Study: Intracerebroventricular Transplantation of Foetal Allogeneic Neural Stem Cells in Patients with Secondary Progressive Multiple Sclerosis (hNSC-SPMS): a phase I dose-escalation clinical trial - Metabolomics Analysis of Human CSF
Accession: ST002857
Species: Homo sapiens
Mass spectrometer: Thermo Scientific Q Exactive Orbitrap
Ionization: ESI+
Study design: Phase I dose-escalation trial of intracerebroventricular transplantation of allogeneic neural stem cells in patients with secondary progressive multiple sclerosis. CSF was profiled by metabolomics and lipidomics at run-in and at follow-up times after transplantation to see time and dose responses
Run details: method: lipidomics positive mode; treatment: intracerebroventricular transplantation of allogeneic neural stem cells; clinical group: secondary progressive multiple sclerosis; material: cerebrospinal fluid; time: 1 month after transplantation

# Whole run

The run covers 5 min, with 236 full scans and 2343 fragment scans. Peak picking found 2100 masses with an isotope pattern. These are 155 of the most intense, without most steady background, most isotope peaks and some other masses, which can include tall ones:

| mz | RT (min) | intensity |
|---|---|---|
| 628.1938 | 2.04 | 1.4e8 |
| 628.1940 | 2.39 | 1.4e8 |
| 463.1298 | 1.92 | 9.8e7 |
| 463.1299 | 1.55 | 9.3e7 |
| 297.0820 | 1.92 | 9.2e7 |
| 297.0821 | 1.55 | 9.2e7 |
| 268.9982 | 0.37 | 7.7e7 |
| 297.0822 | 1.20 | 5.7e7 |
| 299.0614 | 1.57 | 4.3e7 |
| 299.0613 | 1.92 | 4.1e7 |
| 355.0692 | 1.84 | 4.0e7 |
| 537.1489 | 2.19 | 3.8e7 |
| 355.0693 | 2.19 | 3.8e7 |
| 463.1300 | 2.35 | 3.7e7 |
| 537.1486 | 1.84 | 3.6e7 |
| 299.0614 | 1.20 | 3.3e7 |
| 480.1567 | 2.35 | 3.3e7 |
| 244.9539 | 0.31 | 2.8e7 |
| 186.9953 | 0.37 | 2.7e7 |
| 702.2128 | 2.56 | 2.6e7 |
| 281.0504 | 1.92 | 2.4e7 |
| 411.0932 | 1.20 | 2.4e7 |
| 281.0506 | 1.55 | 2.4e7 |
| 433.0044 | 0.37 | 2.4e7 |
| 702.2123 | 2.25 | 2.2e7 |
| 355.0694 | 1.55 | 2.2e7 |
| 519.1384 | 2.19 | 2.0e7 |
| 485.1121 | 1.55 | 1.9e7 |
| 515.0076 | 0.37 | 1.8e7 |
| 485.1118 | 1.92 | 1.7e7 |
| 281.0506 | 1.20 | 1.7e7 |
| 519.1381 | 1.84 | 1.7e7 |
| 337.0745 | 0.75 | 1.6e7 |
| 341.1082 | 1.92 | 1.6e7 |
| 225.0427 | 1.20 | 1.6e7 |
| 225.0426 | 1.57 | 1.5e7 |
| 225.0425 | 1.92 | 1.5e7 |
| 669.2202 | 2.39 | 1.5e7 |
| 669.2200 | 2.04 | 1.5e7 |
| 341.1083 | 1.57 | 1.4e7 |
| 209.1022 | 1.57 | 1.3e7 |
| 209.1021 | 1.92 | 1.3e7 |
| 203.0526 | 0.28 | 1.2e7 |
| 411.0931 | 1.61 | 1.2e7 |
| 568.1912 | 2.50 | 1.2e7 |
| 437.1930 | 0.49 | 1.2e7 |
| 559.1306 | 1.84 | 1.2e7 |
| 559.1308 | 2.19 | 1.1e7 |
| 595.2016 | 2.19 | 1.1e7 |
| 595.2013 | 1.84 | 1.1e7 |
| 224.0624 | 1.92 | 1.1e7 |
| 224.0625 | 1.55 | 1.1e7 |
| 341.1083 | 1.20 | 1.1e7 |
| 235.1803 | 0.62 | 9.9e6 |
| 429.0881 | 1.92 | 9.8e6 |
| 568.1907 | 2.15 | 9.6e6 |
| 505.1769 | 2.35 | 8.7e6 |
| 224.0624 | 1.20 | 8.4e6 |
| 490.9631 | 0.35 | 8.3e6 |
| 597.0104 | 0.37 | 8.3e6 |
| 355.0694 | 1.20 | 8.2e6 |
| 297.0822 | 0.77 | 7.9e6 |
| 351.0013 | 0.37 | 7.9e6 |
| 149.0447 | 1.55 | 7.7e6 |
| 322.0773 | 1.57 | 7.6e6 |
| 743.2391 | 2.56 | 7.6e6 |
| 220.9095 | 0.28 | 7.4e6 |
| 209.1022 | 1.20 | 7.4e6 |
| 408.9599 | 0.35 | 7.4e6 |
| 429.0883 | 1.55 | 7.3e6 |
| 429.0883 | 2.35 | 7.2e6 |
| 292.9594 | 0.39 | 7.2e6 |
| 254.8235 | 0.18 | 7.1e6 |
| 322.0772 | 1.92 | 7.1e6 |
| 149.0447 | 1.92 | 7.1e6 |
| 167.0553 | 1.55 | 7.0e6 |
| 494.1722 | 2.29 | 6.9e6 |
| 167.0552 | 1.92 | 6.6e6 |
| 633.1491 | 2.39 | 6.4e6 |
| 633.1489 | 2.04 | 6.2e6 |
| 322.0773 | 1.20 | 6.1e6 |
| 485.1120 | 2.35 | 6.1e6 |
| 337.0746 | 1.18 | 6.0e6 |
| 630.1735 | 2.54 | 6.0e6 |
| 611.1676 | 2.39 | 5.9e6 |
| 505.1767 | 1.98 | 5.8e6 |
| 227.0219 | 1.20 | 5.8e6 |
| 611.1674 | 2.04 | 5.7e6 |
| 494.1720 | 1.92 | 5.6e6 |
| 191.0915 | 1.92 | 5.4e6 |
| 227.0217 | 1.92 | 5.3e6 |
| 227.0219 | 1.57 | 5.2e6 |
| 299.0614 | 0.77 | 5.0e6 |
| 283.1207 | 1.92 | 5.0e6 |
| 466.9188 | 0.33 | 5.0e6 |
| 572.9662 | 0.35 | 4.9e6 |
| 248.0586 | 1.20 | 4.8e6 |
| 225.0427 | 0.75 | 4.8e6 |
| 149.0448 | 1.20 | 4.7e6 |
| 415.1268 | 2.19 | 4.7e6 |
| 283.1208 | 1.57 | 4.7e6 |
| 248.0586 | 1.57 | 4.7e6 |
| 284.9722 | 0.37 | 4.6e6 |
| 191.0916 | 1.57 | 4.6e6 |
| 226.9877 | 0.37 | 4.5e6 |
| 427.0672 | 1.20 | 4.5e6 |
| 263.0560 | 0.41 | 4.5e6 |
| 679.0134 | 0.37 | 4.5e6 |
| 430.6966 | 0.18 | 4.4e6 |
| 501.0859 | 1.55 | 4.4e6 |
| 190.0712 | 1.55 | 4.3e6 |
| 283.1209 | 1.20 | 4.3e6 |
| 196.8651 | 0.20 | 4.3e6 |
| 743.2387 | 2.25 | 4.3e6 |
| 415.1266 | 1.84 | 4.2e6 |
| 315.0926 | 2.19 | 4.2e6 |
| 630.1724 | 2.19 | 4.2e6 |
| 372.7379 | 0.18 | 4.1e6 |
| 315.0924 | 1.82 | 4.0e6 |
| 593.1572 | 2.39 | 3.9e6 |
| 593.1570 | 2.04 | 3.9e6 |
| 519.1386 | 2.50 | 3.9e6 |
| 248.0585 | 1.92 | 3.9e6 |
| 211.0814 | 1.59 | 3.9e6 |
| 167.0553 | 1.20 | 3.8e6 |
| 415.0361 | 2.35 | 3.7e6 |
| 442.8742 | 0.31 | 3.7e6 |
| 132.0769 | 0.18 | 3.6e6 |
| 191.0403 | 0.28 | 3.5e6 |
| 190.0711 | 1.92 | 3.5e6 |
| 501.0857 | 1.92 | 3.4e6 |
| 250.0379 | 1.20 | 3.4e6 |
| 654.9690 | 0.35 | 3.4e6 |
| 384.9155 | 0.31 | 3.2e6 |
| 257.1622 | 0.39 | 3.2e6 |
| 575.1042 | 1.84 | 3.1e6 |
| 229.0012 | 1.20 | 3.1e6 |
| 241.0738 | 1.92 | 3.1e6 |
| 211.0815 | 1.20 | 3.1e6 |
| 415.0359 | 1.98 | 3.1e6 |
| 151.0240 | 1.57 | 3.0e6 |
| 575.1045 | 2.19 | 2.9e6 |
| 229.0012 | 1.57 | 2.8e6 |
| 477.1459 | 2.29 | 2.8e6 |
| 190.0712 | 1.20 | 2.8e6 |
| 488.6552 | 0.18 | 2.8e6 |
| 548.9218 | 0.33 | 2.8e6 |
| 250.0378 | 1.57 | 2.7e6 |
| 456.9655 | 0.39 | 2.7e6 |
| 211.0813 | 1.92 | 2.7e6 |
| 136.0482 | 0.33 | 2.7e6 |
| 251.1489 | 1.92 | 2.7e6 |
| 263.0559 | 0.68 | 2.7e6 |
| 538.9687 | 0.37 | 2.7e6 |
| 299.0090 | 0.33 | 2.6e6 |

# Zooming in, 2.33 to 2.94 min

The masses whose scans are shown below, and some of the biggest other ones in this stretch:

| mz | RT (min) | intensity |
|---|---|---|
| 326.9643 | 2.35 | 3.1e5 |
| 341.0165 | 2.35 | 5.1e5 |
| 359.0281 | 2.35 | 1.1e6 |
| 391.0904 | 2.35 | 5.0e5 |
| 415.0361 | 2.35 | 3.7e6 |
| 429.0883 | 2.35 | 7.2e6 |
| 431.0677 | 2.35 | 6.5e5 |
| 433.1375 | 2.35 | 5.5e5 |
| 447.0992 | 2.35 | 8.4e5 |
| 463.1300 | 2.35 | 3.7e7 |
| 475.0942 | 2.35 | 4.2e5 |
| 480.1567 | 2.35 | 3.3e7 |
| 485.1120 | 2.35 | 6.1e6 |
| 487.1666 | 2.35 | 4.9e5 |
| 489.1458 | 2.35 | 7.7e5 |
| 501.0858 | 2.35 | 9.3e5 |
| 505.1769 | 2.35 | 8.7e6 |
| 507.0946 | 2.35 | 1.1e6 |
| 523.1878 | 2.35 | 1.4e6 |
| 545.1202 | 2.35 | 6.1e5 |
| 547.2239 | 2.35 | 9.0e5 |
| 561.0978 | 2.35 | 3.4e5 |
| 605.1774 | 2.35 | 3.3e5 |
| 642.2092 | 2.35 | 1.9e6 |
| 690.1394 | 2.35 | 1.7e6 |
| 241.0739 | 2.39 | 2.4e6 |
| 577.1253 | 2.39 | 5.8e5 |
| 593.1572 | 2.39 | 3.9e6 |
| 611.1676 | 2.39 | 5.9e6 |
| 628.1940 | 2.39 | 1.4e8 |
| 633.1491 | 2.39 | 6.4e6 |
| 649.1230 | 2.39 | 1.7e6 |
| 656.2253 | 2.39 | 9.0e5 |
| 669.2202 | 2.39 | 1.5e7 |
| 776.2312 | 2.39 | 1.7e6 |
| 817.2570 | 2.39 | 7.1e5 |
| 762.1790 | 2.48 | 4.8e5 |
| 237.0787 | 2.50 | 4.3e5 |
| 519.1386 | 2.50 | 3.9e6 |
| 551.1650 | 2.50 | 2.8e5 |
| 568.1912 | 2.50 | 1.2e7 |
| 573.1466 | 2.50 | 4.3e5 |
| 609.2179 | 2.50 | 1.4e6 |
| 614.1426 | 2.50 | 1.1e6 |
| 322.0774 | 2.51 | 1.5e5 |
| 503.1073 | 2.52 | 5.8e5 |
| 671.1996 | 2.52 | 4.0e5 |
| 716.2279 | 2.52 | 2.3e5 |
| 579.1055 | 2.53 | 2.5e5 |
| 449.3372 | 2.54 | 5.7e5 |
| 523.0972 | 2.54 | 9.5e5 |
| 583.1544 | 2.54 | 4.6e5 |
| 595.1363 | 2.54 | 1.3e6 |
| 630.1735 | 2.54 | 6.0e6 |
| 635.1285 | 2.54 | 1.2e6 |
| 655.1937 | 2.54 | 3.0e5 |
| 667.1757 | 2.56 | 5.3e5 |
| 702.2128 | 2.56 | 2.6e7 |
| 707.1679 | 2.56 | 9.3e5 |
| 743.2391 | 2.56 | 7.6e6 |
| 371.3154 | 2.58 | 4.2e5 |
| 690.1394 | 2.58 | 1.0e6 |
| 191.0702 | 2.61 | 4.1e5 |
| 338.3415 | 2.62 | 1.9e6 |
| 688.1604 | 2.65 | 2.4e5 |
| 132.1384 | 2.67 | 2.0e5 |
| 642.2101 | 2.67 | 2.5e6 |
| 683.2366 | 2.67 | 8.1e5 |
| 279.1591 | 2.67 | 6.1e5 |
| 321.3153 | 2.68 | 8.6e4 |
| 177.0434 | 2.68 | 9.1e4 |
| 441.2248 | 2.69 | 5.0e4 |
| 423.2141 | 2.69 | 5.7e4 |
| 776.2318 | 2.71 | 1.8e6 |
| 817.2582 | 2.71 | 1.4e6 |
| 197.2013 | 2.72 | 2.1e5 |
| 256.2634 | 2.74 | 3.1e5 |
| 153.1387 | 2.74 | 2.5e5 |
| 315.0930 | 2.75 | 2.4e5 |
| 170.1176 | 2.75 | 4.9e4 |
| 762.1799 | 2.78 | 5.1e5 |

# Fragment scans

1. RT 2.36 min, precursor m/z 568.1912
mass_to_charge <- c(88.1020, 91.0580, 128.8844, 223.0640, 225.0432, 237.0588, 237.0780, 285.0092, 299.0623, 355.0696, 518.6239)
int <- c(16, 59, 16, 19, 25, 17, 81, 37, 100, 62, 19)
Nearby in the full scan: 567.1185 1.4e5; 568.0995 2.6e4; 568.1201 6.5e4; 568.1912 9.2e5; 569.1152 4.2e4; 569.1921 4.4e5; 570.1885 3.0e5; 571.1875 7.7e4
Reads as siloxane background ion. Confidence 0.95.

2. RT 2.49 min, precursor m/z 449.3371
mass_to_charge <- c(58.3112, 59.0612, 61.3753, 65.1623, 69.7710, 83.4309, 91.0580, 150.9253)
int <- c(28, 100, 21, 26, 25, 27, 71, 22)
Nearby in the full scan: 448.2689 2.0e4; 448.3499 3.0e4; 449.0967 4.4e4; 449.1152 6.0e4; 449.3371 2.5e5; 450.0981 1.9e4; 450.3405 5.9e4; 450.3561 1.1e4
Tentative composition C26H45N2O4+. This scan alone may not settle the call. Some main peaks are unassigned, so the spectrum may be mixed.

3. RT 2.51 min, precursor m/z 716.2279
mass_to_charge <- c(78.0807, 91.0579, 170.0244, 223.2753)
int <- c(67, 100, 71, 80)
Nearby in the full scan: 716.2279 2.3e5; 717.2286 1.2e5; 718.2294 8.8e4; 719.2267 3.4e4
Reads as siloxane background ion. This scan alone may not settle the call. Confidence 0.93.

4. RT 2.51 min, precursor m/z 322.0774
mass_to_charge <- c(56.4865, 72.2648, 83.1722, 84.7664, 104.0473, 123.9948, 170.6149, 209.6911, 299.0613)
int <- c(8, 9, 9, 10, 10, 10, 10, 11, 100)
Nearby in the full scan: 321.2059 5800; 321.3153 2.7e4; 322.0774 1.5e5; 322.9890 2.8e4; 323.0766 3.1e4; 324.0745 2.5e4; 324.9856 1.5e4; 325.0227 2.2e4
Reads as siloxane background ion. This scan alone may not settle the call. Confidence 0.93.

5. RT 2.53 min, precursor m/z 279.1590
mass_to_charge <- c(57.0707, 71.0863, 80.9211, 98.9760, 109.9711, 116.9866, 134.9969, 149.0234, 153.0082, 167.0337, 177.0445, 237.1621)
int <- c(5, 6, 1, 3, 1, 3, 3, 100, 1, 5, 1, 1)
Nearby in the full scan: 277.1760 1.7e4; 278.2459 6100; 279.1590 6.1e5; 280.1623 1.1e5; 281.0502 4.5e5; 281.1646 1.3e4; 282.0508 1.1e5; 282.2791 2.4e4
[M+H]+ of C16H22O4; best candidate, uncertain: MEHP, CCCCC(CC)COC(=O)c1ccccc1C(=O)O. Confidence 0.55. Class: Benzene and substituted derivatives.
Peak assignments:
- 57.0707 C4H9+
- 71.0863 C5H11+
- 149.0234 C8H5O3+ (C8H18O lost)
- 167.0337 C8H7O4+ (C8H16 lost)
Structure candidates for C16H22O4 [M+H]+, most likely first:
- MEHP, CCCCC(CC)COC(=O)c1ccccc1C(=O)O, p=0.55
- Dibutyl phthalate, CCCCOC(=O)c1ccccc1C(=O)OCCCC, p=0.08
- Octyl hydrogen phthalate, CCCCCCCCOC(=O)c1ccccc1C(=O)O, p=0.06
- Diisobutyl phthalate, CC(C)COC(=O)c1ccccc1C(=O)OCC(C)C, p=0.04
- something else, p=0.27

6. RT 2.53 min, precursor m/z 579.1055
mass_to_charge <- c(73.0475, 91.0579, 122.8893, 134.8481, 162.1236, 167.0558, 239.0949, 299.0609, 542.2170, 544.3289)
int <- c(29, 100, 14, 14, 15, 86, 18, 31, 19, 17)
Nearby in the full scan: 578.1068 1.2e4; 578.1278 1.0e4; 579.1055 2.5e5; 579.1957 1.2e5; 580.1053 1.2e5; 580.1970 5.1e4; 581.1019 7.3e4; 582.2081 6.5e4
Reads as siloxane background ion. Confidence 0.95.

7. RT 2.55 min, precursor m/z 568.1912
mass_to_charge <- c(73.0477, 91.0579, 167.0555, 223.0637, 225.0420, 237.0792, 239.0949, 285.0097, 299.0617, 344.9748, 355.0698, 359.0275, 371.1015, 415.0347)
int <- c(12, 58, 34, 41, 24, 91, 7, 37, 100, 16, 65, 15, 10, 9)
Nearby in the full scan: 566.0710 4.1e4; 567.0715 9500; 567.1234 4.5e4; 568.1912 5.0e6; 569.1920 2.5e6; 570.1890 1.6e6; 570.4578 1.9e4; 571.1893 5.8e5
Reads as siloxane background ion. Confidence 0.95.

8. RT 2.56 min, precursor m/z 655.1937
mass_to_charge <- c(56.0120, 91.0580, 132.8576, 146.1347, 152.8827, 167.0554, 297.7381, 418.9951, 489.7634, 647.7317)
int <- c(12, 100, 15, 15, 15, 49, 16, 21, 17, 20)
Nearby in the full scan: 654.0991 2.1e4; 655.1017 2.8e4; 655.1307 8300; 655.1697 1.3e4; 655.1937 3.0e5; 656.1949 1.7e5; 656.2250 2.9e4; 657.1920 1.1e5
Reads as siloxane background ion. Confidence 0.95.

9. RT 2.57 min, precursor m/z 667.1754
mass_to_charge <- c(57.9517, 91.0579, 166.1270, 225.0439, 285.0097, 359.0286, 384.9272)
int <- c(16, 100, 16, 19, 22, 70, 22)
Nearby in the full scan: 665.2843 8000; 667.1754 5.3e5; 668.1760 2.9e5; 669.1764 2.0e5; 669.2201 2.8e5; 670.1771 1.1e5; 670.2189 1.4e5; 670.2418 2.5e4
Reads as siloxane background ion. This scan alone may not settle the call. Confidence 0.93.

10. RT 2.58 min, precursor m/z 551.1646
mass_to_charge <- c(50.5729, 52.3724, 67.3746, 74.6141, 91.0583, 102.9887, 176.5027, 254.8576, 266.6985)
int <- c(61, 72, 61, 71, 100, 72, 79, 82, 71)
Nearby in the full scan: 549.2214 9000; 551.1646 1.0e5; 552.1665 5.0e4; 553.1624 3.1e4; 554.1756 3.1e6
Reads as siloxane background ion. This scan alone may not settle the call. Confidence 0.93.

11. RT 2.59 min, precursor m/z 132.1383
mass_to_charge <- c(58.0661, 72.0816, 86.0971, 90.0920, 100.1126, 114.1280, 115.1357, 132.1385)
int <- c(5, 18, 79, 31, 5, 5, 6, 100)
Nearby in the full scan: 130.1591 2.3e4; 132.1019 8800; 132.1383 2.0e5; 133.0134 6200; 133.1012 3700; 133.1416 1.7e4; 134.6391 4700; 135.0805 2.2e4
Ion formula C7H18NO+; adduct and structure open. Confidence 1.00. Class: Organonitrogen compounds.
Peak assignments:
- 58.0661 C3H8N+ (C4H10O lost)
- 72.0816 C4H10N+ (C3H8O lost)
- 86.0971 C5H12N+ (C2H6O lost)
- 90.0920 C4H12NO+ (C3H6 lost)
- 100.1126 C6H14N+ (CH4O lost)
- 114.1280 C7H16N+ (H2O lost)
- 132.1385 precursor

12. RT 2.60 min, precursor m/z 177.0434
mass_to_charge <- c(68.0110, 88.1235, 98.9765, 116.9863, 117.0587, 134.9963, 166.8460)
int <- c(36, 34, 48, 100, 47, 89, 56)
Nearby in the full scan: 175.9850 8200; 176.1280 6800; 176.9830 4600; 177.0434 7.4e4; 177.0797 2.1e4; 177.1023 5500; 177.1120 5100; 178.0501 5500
Probably not a sample metabolite as such: calcium adduct ion, CaC5H13O4+. Confidence 0.96.

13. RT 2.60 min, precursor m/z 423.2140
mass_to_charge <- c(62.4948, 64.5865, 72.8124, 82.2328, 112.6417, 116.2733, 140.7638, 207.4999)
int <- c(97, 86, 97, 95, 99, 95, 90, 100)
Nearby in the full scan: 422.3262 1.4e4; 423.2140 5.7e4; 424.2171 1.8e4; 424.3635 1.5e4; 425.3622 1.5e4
Tentative composition C24H32NaO5+. This ion alone may not settle the call. Some main peaks are unassigned, so the spectrum may be mixed.

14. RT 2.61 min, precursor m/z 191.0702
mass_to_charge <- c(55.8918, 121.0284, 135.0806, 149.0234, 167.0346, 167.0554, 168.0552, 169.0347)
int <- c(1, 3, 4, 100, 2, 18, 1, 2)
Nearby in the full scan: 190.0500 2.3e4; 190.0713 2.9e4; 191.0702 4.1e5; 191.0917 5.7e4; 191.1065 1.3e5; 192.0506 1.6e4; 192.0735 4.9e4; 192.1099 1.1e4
Ion formula C11H11O3+; adduct and structure open. Confidence 0.99.
Peak assignments:
- 135.0806 C9H11O+ (C2O2 lost)
- 149.0234 C8H5O3+ (C3H6 lost)
Structure candidates for C11H12O4 [M+H-H2O]+, most likely first:
- 2-propoxycarbonylbenzoic acid, CCCOC(=O)c1ccccc1C(=O)O, p=0.40
- something else, p=0.60

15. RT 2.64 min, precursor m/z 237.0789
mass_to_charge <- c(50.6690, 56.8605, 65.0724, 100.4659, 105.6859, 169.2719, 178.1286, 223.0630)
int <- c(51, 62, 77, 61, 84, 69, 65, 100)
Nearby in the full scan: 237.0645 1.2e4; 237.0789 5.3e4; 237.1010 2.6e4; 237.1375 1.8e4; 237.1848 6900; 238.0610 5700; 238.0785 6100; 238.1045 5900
Tentative composition C12H14ClN2O+. Some main peaks are unassigned, so the spectrum may be mixed. The spectrum may be mixed.

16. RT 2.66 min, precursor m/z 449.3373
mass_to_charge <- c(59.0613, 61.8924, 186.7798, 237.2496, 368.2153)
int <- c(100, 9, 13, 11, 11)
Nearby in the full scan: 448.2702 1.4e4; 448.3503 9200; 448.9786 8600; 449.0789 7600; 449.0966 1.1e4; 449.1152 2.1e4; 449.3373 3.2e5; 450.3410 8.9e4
Tentative composition C26H45N2O4+. Confidence 0.62.
Peak assignments:
- 59.0613 C2H7N2+

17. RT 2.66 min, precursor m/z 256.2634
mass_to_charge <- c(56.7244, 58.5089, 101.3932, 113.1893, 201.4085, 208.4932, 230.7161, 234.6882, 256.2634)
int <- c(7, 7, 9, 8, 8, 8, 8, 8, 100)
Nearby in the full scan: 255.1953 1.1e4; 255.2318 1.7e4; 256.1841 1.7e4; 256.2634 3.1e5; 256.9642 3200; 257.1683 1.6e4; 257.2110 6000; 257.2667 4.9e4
Ion formula C16H34NO+; adduct and structure open. This scan alone may not settle the call.

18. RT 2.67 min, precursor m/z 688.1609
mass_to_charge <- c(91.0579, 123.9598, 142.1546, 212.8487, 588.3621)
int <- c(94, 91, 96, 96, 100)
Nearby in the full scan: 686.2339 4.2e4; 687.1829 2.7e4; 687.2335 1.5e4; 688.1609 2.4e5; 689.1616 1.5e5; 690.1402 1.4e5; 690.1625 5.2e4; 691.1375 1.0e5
Reads as siloxane background ion. This scan alone may not settle the call. Confidence 0.93.

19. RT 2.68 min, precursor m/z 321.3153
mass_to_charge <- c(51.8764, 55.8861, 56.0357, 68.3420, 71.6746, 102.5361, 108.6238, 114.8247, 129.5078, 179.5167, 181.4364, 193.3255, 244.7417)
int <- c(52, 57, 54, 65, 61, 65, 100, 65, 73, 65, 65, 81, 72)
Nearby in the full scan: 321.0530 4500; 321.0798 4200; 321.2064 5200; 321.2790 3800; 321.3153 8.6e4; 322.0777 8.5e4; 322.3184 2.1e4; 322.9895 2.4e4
Tentative composition C22H41O+. This scan alone may not settle the call. Some main peaks are unassigned, so the spectrum may be mixed.

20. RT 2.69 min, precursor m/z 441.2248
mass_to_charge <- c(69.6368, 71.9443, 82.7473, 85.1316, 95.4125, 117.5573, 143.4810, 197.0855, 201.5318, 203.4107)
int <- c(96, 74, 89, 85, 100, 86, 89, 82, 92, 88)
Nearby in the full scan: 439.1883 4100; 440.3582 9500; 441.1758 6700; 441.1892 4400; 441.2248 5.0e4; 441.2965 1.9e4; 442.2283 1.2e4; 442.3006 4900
Tentative composition C24H34NaO6+. This ion alone may not settle the call. Some main peaks are unassigned, so the spectrum may be mixed.

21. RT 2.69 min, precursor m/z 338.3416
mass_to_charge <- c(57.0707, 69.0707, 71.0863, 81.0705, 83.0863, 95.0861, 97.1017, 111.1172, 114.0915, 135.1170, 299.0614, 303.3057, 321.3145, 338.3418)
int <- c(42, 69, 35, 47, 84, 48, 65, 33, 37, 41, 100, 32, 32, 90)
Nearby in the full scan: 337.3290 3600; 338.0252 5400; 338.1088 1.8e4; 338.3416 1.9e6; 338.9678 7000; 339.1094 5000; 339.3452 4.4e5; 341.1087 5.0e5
Ion formula C22H44NO+; adduct and structure open. Confidence 1.00.
Peak assignments:
- 57.0707 C4H9+
- 69.0707 C5H9+
- 71.0863 C5H11+
- 81.0705 C6H9+
- 83.0863 C6H11+
- 95.0861 C7H11+
- 97.1017 C7H13+
- 111.1172 C8H15+
- 114.0915 C6H12NO+
- 135.1170 C10H15+
- 303.3057 C22H39+ (H2O + NH3 lost)
- 338.3418 precursor

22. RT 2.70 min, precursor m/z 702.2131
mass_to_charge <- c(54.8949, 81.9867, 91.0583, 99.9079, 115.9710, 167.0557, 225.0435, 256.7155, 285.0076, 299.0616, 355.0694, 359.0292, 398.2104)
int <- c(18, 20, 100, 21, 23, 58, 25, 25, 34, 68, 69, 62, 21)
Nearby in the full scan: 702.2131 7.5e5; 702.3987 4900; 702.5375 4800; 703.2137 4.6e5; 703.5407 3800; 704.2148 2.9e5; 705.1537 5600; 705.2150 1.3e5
Reads as siloxane background ion. Confidence 0.95.

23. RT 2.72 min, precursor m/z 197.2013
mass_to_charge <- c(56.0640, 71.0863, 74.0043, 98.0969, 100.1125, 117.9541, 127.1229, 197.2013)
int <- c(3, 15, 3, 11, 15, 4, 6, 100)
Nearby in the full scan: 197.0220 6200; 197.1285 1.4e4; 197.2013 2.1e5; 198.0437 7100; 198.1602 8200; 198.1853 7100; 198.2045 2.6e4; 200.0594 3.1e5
Ion formula C12H25N2+; adduct and structure open. Confidence 0.99.
Peak assignments:
- 71.0863 C5H11+ (C7H14N2 lost)
- 98.0969 C6H12N+ (C6H13N lost)
- 100.1125 C6H14N+ (C6H11N lost)
- 127.1229 C7H15N2+ (C5H10 lost)
- 197.2013 precursor

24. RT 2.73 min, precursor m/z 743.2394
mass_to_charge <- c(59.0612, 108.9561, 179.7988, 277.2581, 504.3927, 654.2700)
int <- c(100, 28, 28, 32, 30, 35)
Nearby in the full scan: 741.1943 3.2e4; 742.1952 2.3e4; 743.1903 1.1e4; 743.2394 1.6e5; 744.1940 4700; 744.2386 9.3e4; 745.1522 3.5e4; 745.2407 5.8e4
Tentative composition C33H43O19+. This scan alone may not settle the call. Some main peaks are unassigned, so the spectrum may be mixed.

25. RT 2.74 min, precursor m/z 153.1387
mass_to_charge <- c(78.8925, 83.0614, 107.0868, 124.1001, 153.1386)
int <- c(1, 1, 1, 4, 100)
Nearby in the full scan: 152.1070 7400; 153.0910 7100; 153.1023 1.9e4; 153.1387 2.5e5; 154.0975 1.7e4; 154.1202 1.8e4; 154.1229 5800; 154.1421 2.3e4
Ion formula C9H17N2+; adduct and structure open. Confidence 0.97.
Peak assignments:
- 83.0614 C4H7N2+ (C5H10 lost)
- 107.0868 C8H11+ (CH6N2 lost)
- 153.1386 precursor

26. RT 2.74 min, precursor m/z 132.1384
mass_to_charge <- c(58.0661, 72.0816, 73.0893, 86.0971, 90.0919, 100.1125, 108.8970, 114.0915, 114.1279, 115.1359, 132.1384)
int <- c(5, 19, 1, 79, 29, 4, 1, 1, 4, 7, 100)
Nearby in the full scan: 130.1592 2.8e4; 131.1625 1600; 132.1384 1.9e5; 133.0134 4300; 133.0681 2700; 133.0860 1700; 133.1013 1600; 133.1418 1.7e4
Ion formula C7H18NO+; adduct and structure open. Confidence 1.00. Class: Organonitrogen compounds.
Peak assignments:
- 58.0661 C3H8N+ (C4H10O lost)
- 72.0816 C4H10N+ (C3H8O lost)
- 86.0971 C5H12N+ (C2H6O lost)
- 90.0919 C4H12NO+ (C3H6 lost)
- 100.1125 C6H14N+ (CH4O lost)
- 114.1279 C7H16N+ (H2O lost)
- 132.1384 precursor

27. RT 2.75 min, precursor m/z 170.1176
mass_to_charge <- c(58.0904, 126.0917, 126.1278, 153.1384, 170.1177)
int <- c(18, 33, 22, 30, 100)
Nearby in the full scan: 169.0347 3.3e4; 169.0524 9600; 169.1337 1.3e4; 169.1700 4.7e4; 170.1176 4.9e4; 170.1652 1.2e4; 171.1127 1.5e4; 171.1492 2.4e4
Ion formula C9H16NO2+; adduct and structure open. Confidence 0.96.
Peak assignments:
- 126.0917 C7H12NO+ (C2H4O lost)
- 126.1278 C8H16N+ (CO2 lost)
- 170.1177 precursor

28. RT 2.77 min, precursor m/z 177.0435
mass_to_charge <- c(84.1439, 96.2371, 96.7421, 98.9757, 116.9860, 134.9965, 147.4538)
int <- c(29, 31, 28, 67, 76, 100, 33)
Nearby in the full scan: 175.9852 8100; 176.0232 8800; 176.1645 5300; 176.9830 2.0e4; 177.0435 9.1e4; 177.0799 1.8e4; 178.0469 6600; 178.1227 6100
Probably not a sample metabolite as such: calcium adduct ion, CaC5H13O4+. Confidence 0.96.

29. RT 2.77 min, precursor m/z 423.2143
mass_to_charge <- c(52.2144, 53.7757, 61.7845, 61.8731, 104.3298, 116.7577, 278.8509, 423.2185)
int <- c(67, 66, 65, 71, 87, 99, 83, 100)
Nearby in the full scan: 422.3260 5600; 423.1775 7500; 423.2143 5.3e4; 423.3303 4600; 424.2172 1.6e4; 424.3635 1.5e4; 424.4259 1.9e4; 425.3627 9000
Ion formula C24H32NaO5+; adduct and structure open. This ion alone may not settle the call. Some main peaks are unassigned, so the spectrum may be mixed.

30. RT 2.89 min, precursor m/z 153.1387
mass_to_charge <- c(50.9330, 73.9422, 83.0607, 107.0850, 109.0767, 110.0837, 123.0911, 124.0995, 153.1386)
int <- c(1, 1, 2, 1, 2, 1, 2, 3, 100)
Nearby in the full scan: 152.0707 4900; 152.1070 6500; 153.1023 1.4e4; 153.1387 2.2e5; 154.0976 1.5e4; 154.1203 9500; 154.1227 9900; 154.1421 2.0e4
Ion formula C9H17N2+; adduct and structure open. Confidence 1.00.
Peak assignments:
- 83.0607 C4H7N2+ (C5H10 lost)
- 107.0850 C8H11+ (CH6N2 lost)
- 109.0767 C6H9N2+ (C3H8 lost)
- 123.0911 C7H11N2+ (C2H6 lost)
- 153.1386 precursor

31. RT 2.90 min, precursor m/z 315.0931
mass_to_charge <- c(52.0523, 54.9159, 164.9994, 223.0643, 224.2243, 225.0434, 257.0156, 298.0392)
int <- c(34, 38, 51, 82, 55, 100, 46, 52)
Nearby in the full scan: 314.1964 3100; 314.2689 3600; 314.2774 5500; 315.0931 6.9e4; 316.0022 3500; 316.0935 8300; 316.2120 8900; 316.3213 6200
Reads as siloxane background ion. This scan alone may not settle the call. Confidence 0.93.

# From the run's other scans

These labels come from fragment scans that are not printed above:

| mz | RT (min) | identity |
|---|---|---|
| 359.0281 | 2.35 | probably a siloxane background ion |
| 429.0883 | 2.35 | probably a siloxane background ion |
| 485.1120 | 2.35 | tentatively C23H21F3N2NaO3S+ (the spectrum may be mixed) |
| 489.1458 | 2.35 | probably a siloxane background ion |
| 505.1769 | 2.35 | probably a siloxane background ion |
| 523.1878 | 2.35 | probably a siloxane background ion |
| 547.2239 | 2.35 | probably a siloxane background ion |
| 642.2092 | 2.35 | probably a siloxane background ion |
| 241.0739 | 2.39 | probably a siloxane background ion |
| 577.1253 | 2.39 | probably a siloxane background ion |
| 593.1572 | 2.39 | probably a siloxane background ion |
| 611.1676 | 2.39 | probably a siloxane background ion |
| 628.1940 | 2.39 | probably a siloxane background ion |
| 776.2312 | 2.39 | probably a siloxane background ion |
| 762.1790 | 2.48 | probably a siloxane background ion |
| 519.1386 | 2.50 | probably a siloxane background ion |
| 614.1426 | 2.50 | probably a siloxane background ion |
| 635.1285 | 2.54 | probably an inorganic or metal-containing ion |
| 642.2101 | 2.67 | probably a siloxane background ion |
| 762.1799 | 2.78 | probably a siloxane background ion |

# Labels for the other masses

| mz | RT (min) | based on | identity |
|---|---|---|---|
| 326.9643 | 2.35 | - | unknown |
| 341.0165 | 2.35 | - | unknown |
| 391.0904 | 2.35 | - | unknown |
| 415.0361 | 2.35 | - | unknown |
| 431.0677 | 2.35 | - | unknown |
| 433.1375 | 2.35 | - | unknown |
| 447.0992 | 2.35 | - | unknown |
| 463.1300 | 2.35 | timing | probably [M+H]+ of the molecule that gives 485.1120 (tentatively C23H21F3N2O3S) |
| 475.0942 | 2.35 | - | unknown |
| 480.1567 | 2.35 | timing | probably [M+NH4]+ of the molecule that gives 485.1120 (tentatively C23H21F3N2O3S) |
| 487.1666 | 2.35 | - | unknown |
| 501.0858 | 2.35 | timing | probably [M+K]+ of the molecule that gives 485.1120 (tentatively C23H21F3N2O3S) |
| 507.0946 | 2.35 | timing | probably [M+2Na-H]+ of the molecule that gives 485.1120 (tentatively C23H21F3N2O3S) |
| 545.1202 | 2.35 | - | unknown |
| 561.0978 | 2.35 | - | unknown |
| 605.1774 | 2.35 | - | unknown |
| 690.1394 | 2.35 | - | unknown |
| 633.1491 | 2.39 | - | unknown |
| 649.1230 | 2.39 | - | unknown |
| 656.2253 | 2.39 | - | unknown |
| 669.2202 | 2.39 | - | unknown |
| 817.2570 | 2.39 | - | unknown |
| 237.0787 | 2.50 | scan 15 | tentatively C12H14ClN2O+ (the spectrum may be mixed) |
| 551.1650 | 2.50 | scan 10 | probably a siloxane background ion |
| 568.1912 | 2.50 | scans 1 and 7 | probably a siloxane background ion |
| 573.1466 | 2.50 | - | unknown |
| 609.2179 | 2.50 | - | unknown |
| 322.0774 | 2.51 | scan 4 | probably a siloxane background ion |
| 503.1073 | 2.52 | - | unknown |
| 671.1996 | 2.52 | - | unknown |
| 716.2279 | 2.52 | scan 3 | probably a siloxane background ion |
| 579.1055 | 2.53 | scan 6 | probably a siloxane background ion |
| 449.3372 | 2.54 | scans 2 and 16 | tentatively C26H45N2O4+ (the spectrum may be mixed) |
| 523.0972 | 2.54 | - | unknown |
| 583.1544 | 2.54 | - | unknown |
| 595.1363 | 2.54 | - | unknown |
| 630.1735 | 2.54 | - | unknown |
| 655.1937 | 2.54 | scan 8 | probably a siloxane background ion |
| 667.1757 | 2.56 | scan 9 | probably a siloxane background ion |
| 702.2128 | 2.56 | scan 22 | probably a siloxane background ion |
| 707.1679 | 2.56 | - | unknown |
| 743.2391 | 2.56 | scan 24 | tentatively C33H43O19+ (the spectrum may be mixed) |
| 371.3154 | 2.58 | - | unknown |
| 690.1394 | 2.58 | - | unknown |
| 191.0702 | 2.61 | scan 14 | C11H11O3+ |
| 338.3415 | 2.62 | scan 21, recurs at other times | C22H44NO+ (perhaps background, or a peak's tail) |
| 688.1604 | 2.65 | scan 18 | probably a siloxane background ion |
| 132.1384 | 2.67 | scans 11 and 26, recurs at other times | C7H18NO+ (perhaps background, or a peak's tail) |
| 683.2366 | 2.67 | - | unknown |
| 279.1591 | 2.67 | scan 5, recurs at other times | tentatively MEHP, C16H22O4 [M+H]+, usually a lab contaminant (perhaps background, or a peak's tail) |
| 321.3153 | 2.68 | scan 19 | tentatively C22H41O+ (the spectrum may be mixed) |
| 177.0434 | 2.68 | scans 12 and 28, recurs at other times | probably a calcium adduct ion (perhaps background, or a peak's tail) |
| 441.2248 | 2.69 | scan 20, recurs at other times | tentatively C24H34NaO6+ (the spectrum may be mixed) (perhaps background, or a peak's tail) |
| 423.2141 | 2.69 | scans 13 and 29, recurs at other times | tentatively C24H32NaO5+ (the spectrum may be mixed) (perhaps background, or a peak's tail) |
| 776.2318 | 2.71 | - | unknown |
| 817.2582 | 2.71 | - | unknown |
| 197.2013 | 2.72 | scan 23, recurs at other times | C12H25N2+ (perhaps background, or a peak's tail) |
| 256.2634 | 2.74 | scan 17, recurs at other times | probably C16H34NO+ (perhaps background, or a peak's tail) |
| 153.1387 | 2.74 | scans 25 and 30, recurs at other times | C9H17N2+ (perhaps background, or a peak's tail) |
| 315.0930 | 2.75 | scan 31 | probably a siloxane background ion |
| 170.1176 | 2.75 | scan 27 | C9H16NO2+ |

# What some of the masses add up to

- At 2.35 min, 5 masses probably come from one molecule, C23H21F3N2O3S: 485.1120 [M+Na]+, 463.1300 [M+H]+, 480.1567 [M+NH4]+, 501.0858 [M+K]+ and 507.0946 [M+2Na-H]+.